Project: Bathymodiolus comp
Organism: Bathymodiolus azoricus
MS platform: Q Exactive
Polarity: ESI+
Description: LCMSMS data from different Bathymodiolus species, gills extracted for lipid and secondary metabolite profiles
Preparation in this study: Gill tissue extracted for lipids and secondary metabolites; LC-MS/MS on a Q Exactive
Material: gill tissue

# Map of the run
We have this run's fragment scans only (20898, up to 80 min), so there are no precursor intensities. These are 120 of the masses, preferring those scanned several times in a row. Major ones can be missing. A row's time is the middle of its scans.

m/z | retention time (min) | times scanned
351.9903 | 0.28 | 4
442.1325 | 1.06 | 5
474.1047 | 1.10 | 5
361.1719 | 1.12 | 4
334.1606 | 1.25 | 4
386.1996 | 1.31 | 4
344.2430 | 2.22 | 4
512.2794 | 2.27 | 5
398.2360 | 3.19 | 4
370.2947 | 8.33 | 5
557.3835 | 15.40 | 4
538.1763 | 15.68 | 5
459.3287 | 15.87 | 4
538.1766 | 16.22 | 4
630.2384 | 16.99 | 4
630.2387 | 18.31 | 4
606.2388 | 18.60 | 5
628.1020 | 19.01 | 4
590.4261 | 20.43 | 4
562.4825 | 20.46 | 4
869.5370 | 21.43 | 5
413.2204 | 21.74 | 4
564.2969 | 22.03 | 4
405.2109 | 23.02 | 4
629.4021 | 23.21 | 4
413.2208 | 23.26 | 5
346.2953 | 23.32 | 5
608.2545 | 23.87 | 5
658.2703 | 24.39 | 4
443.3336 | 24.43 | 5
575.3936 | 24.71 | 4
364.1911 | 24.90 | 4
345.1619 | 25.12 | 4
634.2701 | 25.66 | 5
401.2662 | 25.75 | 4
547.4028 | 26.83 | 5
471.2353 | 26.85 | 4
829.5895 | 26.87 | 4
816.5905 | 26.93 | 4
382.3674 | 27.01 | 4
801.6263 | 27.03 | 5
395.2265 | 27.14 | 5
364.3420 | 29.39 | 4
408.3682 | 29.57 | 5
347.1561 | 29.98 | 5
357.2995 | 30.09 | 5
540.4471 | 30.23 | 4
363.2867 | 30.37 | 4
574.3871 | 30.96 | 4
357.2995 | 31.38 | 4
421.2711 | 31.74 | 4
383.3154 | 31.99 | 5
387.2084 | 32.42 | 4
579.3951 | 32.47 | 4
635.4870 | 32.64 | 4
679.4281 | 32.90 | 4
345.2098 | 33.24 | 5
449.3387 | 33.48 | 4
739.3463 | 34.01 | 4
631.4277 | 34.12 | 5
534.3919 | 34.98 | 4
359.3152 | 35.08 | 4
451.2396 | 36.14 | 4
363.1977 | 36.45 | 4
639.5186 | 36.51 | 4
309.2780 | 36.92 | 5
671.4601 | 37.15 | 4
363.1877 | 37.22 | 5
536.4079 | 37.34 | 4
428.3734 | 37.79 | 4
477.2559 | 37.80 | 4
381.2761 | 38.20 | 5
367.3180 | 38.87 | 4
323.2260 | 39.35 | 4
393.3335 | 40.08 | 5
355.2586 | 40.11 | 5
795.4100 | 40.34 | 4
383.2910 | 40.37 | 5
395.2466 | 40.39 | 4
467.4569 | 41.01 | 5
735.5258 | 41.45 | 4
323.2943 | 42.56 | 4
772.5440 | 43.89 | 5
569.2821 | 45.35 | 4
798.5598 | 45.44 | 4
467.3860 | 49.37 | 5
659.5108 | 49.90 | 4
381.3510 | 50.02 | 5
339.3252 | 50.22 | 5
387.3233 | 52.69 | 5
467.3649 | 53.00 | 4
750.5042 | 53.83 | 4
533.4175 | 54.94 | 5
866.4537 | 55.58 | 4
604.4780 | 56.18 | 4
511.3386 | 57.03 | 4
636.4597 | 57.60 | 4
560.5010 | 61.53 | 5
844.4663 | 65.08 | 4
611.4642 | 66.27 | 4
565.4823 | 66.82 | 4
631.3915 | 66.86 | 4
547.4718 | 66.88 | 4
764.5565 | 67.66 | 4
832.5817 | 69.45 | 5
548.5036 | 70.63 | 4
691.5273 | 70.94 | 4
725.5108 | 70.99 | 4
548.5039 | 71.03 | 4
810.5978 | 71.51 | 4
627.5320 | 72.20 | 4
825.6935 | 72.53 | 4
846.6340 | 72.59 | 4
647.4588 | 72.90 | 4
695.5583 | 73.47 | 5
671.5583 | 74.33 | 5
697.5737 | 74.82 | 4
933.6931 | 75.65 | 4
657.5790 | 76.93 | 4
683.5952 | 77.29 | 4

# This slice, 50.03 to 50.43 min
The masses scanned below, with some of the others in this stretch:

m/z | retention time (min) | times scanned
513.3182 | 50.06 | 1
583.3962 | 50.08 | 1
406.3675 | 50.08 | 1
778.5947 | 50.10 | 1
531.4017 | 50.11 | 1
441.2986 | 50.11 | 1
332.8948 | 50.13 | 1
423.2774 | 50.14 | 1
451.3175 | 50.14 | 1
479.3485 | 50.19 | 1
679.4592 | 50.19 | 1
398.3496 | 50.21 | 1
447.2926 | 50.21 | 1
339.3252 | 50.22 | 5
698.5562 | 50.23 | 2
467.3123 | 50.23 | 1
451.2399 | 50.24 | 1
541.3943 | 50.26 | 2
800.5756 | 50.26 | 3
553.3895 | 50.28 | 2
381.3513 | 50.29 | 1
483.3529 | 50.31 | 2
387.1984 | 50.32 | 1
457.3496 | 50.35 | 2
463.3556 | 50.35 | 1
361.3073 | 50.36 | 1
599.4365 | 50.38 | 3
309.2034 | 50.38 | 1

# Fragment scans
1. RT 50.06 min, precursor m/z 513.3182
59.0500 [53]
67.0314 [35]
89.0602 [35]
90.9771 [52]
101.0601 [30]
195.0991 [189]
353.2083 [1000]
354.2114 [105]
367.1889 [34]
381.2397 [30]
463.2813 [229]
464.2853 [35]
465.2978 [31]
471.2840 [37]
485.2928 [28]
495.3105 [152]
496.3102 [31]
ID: C29H46NaO6+; most likely C29H46O6 as [M+Na]+. No structure assigned. (p = 0.87).
Peak formulas, by exact mass: 59.0500 C3H7O+; 195.0991 C9H16NaO3+; 353.2083 C21H30NaO3+ loss of C8H16O3; 495.3105 C29H44NaO5+ loss of H2O

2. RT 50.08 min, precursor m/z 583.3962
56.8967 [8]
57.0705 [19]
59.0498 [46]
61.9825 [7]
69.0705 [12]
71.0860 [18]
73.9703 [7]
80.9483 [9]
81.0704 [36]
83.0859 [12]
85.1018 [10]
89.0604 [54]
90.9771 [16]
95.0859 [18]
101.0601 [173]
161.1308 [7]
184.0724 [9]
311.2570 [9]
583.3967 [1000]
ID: By mass alone: 101.0601 C5H9O2+, 95.0859 C7H11+, 89.0604 C4H9O2+, 85.1018 C6H13+, 83.0859 C6H11+, 81.0704 C6H9+, 71.0860 C5H11+, 69.0705 C5H9+, 59.0498 C3H7O+, 57.0705 C4H9+. Candidate ion formulas, none certain: C34H56NaO6+, score 0.16.

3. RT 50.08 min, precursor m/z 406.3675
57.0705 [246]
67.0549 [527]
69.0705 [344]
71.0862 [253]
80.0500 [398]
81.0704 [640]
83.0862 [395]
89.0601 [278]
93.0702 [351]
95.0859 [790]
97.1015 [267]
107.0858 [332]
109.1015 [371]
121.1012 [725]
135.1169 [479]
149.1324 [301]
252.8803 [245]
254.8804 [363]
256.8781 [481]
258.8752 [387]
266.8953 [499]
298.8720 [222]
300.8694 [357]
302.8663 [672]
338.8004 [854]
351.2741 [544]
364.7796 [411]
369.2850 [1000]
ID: Tentative composition C26H48NO2+. (p = 0.58).
Peak formulas, by exact mass: 57.0705 C4H9+; 67.0549 C5H7+; 69.0705 C5H9+; 71.0862 C5H11+; 80.0500 C5H6N+; 81.0704 C6H9+; 83.0862 C6H11+; 93.0702 C7H9+; 95.0859 C7H11+; 97.1015 C7H13+; 107.0858 C8H11+; 109.1015 C8H13+; 121.1012 C9H13+; 135.1169 C10H15+; 149.1324 C11H17+

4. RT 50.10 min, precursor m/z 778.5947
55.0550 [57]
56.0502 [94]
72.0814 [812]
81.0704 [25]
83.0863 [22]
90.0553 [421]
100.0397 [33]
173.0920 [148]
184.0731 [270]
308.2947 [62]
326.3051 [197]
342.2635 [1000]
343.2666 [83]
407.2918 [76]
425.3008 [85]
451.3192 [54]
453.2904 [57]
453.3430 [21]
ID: By mass alone: 173.0920 C7H13N2O3+, 90.0553 C3H8NO2+, 72.0814 C4H10N+, 56.0502 C3H6N+, 55.0550 C4H7+.

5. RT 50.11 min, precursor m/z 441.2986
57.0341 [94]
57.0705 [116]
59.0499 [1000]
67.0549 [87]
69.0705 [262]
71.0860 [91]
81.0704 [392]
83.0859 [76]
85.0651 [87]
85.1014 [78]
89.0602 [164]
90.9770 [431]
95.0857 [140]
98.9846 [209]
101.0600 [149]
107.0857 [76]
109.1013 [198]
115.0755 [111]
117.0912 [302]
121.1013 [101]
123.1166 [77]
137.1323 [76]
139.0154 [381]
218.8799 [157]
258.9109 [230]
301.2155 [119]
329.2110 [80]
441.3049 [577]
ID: By mass alone: 137.1323 C10H17+, 123.1166 C9H15+, 121.1013 C9H13+, 117.0912 C6H13O2+, 115.0755 C6H11O2+, 109.1013 C8H13+, 107.0857 C8H11+, 101.0600 C5H9O2+, 95.0857 C7H11+, 89.0602 C4H9O2+, 85.1014 C6H13+, 85.0651 C5H9O+, 83.0859 C6H11+, 81.0704 C6H9+, 71.0860 C5H11+, 69.0705 C5H9+, 67.0549 C5H7+, 59.0499 C3H7O+, 57.0705 C4H9+, 57.0341 C3H5O+.

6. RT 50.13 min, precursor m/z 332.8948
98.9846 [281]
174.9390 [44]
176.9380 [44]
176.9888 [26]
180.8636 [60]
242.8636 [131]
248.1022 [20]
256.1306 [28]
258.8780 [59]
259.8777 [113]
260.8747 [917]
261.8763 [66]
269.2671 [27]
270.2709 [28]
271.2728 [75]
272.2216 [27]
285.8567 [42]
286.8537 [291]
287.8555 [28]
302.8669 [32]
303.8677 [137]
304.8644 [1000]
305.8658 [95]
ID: Reads as inorganic or metal-containing ion. (p = 0.80)

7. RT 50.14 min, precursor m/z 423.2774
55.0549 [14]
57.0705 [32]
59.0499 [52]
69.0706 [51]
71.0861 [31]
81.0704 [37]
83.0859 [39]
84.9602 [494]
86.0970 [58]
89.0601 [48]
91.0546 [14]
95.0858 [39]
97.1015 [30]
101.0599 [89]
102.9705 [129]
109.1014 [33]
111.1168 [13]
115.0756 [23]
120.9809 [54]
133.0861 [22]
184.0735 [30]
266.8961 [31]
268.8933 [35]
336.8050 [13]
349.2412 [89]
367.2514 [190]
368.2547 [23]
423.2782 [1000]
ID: By mass alone: 109.1014 C8H13+, 101.0599 C5H9O2+, 97.1015 C7H13+, 95.0858 C7H11+, 89.0601 C4H9O2+, 86.0970 C5H12N+, 83.0859 C6H11+, 81.0704 C6H9+, 71.0861 C5H11+, 69.0706 C5H9+, 59.0499 C3H7O+, 57.0705 C4H9+.

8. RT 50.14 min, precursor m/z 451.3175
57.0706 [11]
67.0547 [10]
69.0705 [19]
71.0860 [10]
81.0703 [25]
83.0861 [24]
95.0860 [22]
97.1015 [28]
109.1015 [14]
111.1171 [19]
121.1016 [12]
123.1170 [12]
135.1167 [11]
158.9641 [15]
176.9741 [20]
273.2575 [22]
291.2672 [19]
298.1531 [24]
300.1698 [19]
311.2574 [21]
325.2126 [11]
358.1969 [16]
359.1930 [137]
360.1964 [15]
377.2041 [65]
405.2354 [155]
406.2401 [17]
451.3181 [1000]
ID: Ion formula C28H44NaO3+; adduct and structure open. Another ion of the same compound would help confirm this.

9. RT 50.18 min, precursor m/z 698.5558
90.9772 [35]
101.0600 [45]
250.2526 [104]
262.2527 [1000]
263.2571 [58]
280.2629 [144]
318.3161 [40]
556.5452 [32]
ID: Tentatively the lipid HexCer 34:2;O2 (C40H75NO8, [M+H]+). (p = 0.57).
Peak formulas, by exact mass: 101.0600 C5H9O2+; 250.2526 C17H32N+; 262.2527 C18H32N+

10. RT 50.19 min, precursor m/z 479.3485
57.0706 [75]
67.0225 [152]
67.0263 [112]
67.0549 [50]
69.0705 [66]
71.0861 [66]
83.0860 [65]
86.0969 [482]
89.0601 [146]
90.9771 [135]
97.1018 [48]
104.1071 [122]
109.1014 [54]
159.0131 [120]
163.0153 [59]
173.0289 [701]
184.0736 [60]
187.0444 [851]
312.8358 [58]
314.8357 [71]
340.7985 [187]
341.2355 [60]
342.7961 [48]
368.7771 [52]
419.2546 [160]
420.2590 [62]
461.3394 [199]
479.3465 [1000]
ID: Mass differences fit H2O to 461.3394. By mass alone: 109.1014 C8H13+, 104.1071 C5H14NO+, 97.1018 C7H13+, 89.0601 C4H9O2+, 86.0969 C5H12N+, 83.0860 C6H11+, 71.0861 C5H11+, 69.0705 C5H9+, 67.0549 C5H7+, 57.0706 C4H9+.

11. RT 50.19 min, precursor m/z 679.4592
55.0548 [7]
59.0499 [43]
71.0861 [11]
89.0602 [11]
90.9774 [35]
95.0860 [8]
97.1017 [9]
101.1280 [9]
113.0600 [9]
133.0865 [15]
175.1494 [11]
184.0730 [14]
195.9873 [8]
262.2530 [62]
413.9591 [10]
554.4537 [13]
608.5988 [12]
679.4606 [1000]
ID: Tentative composition C33H68NaO12+. (p = 0.89). Likely class: Organooxygen compounds. Another ion of the same compound would help confirm this.
Peak formulas, by exact mass: 55.0548 C4H7+; 59.0499 C3H7O+; 71.0861 C5H11+; 89.0602 C4H9O2+; 95.0860 C7H11+; 97.1017 C7H13+; 113.0600 C6H9O2+; 133.0865 C6H13O3+; 175.1494 C13H19+; 679.4606 precursor

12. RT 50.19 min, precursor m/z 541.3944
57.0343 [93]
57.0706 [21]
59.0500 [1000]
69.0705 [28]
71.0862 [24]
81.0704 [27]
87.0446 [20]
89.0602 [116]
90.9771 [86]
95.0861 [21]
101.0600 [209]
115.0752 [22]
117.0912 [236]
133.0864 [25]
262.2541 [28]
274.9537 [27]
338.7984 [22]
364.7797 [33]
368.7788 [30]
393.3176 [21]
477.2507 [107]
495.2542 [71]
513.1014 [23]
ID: Tentatively PPG (9), CC(O)COC(C)COC(C)COC(C)COC(C)COC(C)COC(C)COC(C)COC(C)CO (C27H56O10, [M+H]+). (p = 0.61).
Possible structures for C27H56O10 [M+H]+ (probability): PPG (9), CC(O)COC(C)COC(C)COC(C)COC(C)COC(C)COC(C)COC(C)COC(C)CO, p=0.61; none of these, p=0.39
Peak formulas, by exact mass: 57.0343 C3H5O+; 59.0500 C3H7O+; 89.0602 C4H9O2+; 101.0600 C5H9O2+; 117.0912 C6H13O2+

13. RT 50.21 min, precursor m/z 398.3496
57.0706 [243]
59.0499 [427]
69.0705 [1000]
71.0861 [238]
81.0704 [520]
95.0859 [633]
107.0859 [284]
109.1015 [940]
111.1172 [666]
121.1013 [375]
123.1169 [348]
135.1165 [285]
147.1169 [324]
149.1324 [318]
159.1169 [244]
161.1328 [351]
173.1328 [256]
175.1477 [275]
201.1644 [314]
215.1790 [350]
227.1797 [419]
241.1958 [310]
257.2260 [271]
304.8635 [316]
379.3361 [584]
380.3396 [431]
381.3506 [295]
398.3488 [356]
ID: Mass differences fit H2O to 380.3396. By mass alone: 173.1328 C13H17+, 161.1328 C12H17+, 159.1169 C12H15+, 149.1324 C11H17+, 147.1169 C11H15+, 135.1165 C10H15+, 123.1169 C9H15+, 121.1013 C9H13+, 111.1172 C8H15+, 109.1015 C8H13+, 107.0859 C8H11+, 95.0859 C7H11+, 81.0704 C6H9+, 71.0861 C5H11+, 69.0705 C5H9+, 59.0499 C3H7O+, 57.0706 C4H9+.

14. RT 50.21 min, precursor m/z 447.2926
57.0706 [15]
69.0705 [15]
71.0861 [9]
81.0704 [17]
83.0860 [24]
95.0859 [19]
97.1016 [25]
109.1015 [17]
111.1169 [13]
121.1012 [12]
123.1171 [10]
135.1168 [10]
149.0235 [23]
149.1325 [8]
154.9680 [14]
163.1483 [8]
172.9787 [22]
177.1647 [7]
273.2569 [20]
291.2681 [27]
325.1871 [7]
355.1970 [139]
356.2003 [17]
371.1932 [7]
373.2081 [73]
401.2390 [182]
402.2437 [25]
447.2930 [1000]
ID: Ion formula C21H44NaO8+; adduct and structure open. Another ion of the same compound would help confirm this.

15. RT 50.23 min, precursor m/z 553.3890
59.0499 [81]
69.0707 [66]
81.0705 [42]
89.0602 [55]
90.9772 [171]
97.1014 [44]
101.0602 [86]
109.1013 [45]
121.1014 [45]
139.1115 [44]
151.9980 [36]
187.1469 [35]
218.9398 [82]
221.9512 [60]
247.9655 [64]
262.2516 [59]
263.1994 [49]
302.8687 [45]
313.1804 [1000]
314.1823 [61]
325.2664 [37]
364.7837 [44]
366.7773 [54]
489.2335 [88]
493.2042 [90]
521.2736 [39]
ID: By mass alone: 101.0602 C5H9O2+, 89.0602 C4H9O2+, 69.0707 C5H9+, 59.0499 C3H7O+. Candidate ion formulas, none certain: C35H53O5+, score 0.37.

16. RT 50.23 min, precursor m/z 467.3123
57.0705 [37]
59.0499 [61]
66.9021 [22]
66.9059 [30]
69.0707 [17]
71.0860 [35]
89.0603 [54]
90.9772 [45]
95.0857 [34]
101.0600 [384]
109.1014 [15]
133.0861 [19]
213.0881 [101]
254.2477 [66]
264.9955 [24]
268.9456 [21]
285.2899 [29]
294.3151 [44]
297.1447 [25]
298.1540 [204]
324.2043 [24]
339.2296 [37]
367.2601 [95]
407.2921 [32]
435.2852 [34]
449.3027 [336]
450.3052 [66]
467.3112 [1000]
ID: Mass differences fit H2O to 449.3027. Candidate ion formulas, none certain: C25H43N2O6+, score 0.59. If right, neutral C25H42N2O6, [M+H]+. If C25H43N2O6+: assigned ions: 449.3027 C25H41N2O5+, 435.2852 C24H39N2O5+, 407.2921 C23H39N2O4+, 367.2601 C20H35N2O4+, 339.2296 C18H31N2O4+, 297.1447 C14H21N2O5+, 294.3151 C20H40N+, 285.2899 C17H37N2O+, 254.2477 C16H32NO+, 213.0881 C9H13N2O4+, 101.0600 C5H9O2+, 95.0857 C7H11+, 71.0860 C5H11+, 69.0707 C5H9+, 59.0499 C3H7O+, 57.0705 C4H9+.

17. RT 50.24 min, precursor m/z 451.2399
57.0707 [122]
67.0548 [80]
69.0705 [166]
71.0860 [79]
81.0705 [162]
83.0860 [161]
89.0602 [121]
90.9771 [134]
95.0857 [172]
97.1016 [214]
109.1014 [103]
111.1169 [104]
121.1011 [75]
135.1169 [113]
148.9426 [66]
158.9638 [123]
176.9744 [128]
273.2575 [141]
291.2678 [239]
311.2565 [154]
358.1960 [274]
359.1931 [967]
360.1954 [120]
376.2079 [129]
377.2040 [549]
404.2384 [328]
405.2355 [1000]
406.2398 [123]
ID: Mass differences fit CH2O2 to 405.2355, C2H5NO2 to 376.2079. By mass alone: 135.1169 C10H15+, 121.1011 C9H13+, 111.1169 C8H15+, 109.1014 C8H13+, 97.1016 C7H13+, 95.0857 C7H11+, 89.0602 C4H9O2+, 83.0860 C6H11+, 81.0705 C6H9+, 71.0860 C5H11+, 69.0705 C5H9+, 67.0548 C5H7+, 57.0707 C4H9+.

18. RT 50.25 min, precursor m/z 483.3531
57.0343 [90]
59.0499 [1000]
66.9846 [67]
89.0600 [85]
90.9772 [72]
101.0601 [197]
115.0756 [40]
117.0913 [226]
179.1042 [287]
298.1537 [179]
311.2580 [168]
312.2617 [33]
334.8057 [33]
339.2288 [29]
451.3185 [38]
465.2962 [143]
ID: [M+H]+ of C24H50O9; probably PPG (8), CC(O)COC(C)COC(C)COC(C)COC(C)COC(C)COC(C)COC(C)CO or a near isomer. (p = 0.79). Likely class: Organooxygen compounds. This scan alone may not settle the call.
Possible structures for C24H50O9 [M+H]+ (probability): PPG (8), CC(O)COC(C)COC(C)COC(C)COC(C)COC(C)COC(C)COC(C)CO, p=0.23; CC(O)COC(C)COC(C)COC(C)COCC(C)OCC(C)OCC(C)OCC(C)O, p=0.07; none of these, p=0.70
Peak formulas, by exact mass: 57.0343 C3H5O+; 59.0499 C3H7O+; 89.0600 C4H9O2+; 101.0601 C5H9O2+; 117.0913 C6H13O2+

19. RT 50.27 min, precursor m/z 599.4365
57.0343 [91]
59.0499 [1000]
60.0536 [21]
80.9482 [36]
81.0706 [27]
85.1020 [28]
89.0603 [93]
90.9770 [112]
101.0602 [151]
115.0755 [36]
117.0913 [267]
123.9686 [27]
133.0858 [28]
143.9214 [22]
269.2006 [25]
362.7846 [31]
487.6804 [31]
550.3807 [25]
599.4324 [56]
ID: [M+H]+ of C30H62O11; a weak lead is CC(O)COC(C)COC(C)COC(C)COC(C)COCC(C)OCC(C)OCC(C)OCC(C)OCC(C)O or something close to it. (p = 0.52). Likely class: Organooxygen compounds.
Peak formulas, by exact mass: 57.0343 C3H5O+; 59.0499 C3H7O+; 89.0603 C4H9O2+; 101.0602 C5H9O2+; 117.0913 C6H13O2+; 599.4324 precursor

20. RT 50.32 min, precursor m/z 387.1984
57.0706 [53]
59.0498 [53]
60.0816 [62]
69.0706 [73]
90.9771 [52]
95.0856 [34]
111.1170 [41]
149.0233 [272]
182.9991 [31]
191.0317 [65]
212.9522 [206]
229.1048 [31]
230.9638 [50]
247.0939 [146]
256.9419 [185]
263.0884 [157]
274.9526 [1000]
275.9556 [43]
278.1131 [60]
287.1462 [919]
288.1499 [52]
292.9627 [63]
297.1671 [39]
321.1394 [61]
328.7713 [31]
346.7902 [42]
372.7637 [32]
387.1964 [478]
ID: By mass alone: 69.0706 C5H9+, 60.0816 C3H10N+, 59.0498 C3H7O+, 57.0706 C4H9+.

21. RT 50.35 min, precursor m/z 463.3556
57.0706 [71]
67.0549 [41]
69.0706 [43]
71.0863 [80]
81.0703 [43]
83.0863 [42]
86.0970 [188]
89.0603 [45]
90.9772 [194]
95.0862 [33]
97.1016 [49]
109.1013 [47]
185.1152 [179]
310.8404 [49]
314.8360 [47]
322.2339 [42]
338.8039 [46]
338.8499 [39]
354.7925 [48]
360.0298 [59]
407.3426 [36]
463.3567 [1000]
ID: By mass alone: 109.1013 C8H13+, 97.1016 C7H13+, 95.0862 C7H11+, 89.0603 C4H9O2+, 86.0970 C5H12N+, 83.0863 C6H11+, 81.0703 C6H9+, 71.0863 C5H11+, 69.0706 C5H9+, 67.0549 C5H7+, 57.0706 C4H9+.

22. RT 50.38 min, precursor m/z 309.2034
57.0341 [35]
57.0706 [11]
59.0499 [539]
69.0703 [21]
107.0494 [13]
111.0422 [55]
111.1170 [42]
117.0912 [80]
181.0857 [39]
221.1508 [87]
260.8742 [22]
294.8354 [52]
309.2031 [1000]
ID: [M+Na]+ of C16H30O4; a weak lead is 2,2,4-Trimethyl-1,3-pentadienol diisobutyrate, CC(C)C(=O)OCC(C)(C)C(OC(=O)C(C)C)C(C)C or something close to it. (p = 0.61).
Possible structures for C16H30O4 [M+Na]+ (probability): 2,2,4-Trimethyl-1,3-pentadienol diisobutyrate, CC(C)C(=O)OCC(C)(C)C(OC(=O)C(C)C)C(C)C, p=0.30; none of these, p=0.70
Peak formulas, by exact mass: 57.0341 C3H5O+; 59.0499 C3H7O+; 111.0422 C4H8NaO2+ loss of C12H22O2; 111.1170 C8H15+ loss of C8H15NaO4; 117.0912 C6H13O2+ loss of C10H17NaO2; 309.2031 precursor

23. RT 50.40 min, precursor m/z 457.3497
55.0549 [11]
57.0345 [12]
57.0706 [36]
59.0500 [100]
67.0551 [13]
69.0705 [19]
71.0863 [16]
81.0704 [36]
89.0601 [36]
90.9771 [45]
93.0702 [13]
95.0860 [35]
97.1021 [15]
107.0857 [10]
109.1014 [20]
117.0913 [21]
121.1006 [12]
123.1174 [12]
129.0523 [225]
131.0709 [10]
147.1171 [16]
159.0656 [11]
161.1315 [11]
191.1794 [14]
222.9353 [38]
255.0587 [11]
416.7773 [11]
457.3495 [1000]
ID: By mass alone: 159.0656 C7H11O4+, 147.1171 C11H15+, 123.1174 C9H15+, 117.0913 C6H13O2+, 109.1014 C8H13+, 97.1021 C7H13+, 95.0860 C7H11+, 93.0702 C7H9+, 89.0601 C4H9O2+, 81.0704 C6H9+, 71.0863 C5H11+, 69.0705 C5H9+, 67.0551 C5H7+, 57.0706 C4H9+.

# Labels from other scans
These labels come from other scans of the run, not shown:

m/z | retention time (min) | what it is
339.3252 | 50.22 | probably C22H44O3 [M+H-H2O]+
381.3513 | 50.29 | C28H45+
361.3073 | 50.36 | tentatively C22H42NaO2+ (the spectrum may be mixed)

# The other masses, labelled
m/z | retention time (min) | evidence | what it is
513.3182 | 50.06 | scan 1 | probably C29H46O6 [M+Na]+
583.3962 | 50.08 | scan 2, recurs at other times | unknown (perhaps background, or a peak's tail)
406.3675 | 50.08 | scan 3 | tentatively C26H48NO2+
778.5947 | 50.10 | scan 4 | unknown
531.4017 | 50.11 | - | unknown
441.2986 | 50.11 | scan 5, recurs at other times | unknown (perhaps background, or a peak's tail)
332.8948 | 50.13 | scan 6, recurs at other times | probably an inorganic or metal-containing ion (perhaps background, or a peak's tail)
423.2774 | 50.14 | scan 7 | unknown
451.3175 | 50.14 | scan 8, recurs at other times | probably C28H44NaO3+ (perhaps background, or a peak's tail)
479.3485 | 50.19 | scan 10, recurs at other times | unknown (perhaps background, or a peak's tail)
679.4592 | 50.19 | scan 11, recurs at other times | tentatively C33H68NaO12+ (perhaps background, or a peak's tail)
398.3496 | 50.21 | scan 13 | unknown
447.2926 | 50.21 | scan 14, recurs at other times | probably C21H44NaO8+ (perhaps background, or a peak's tail)
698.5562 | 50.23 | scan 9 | tentatively HexCer 34:2;O2, C40H75NO8 [M+H]+
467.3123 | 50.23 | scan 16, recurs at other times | unknown (perhaps background, or a peak's tail)
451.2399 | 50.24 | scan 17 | unknown
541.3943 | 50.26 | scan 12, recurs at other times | tentatively PPG (9), C27H56O10 [M+H]+, usually a lab contaminant (perhaps background, or a peak's tail)
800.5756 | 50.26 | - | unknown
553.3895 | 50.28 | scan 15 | unknown
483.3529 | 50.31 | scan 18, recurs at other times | likely PPG (8) or an isomer, C24H50O9 [M+H]+, usually a lab contaminant (perhaps background, or a peak's tail)
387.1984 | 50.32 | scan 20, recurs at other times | unknown (perhaps background, or a peak's tail)
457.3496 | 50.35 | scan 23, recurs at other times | unknown (perhaps background, or a peak's tail)
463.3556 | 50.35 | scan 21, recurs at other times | unknown (perhaps background, or a peak's tail)
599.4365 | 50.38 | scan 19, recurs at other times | tentatively CC(O)COC(C)COC(C)COC(C)COC(C)COCC(C)OCC(C)OCC(C)OCC(C)OCC(C)O or an isomer, C30H62O11 [M+H]+, usually a lab contaminant (perhaps background, or a peak's tail)
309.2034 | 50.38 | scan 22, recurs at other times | tentatively 2,2,4-Trimethyl-1,3-pentadienol diisobutyrate or an isomer, C16H30O4 [M+Na]+, usually a lab contaminant (perhaps background, or a peak's tail)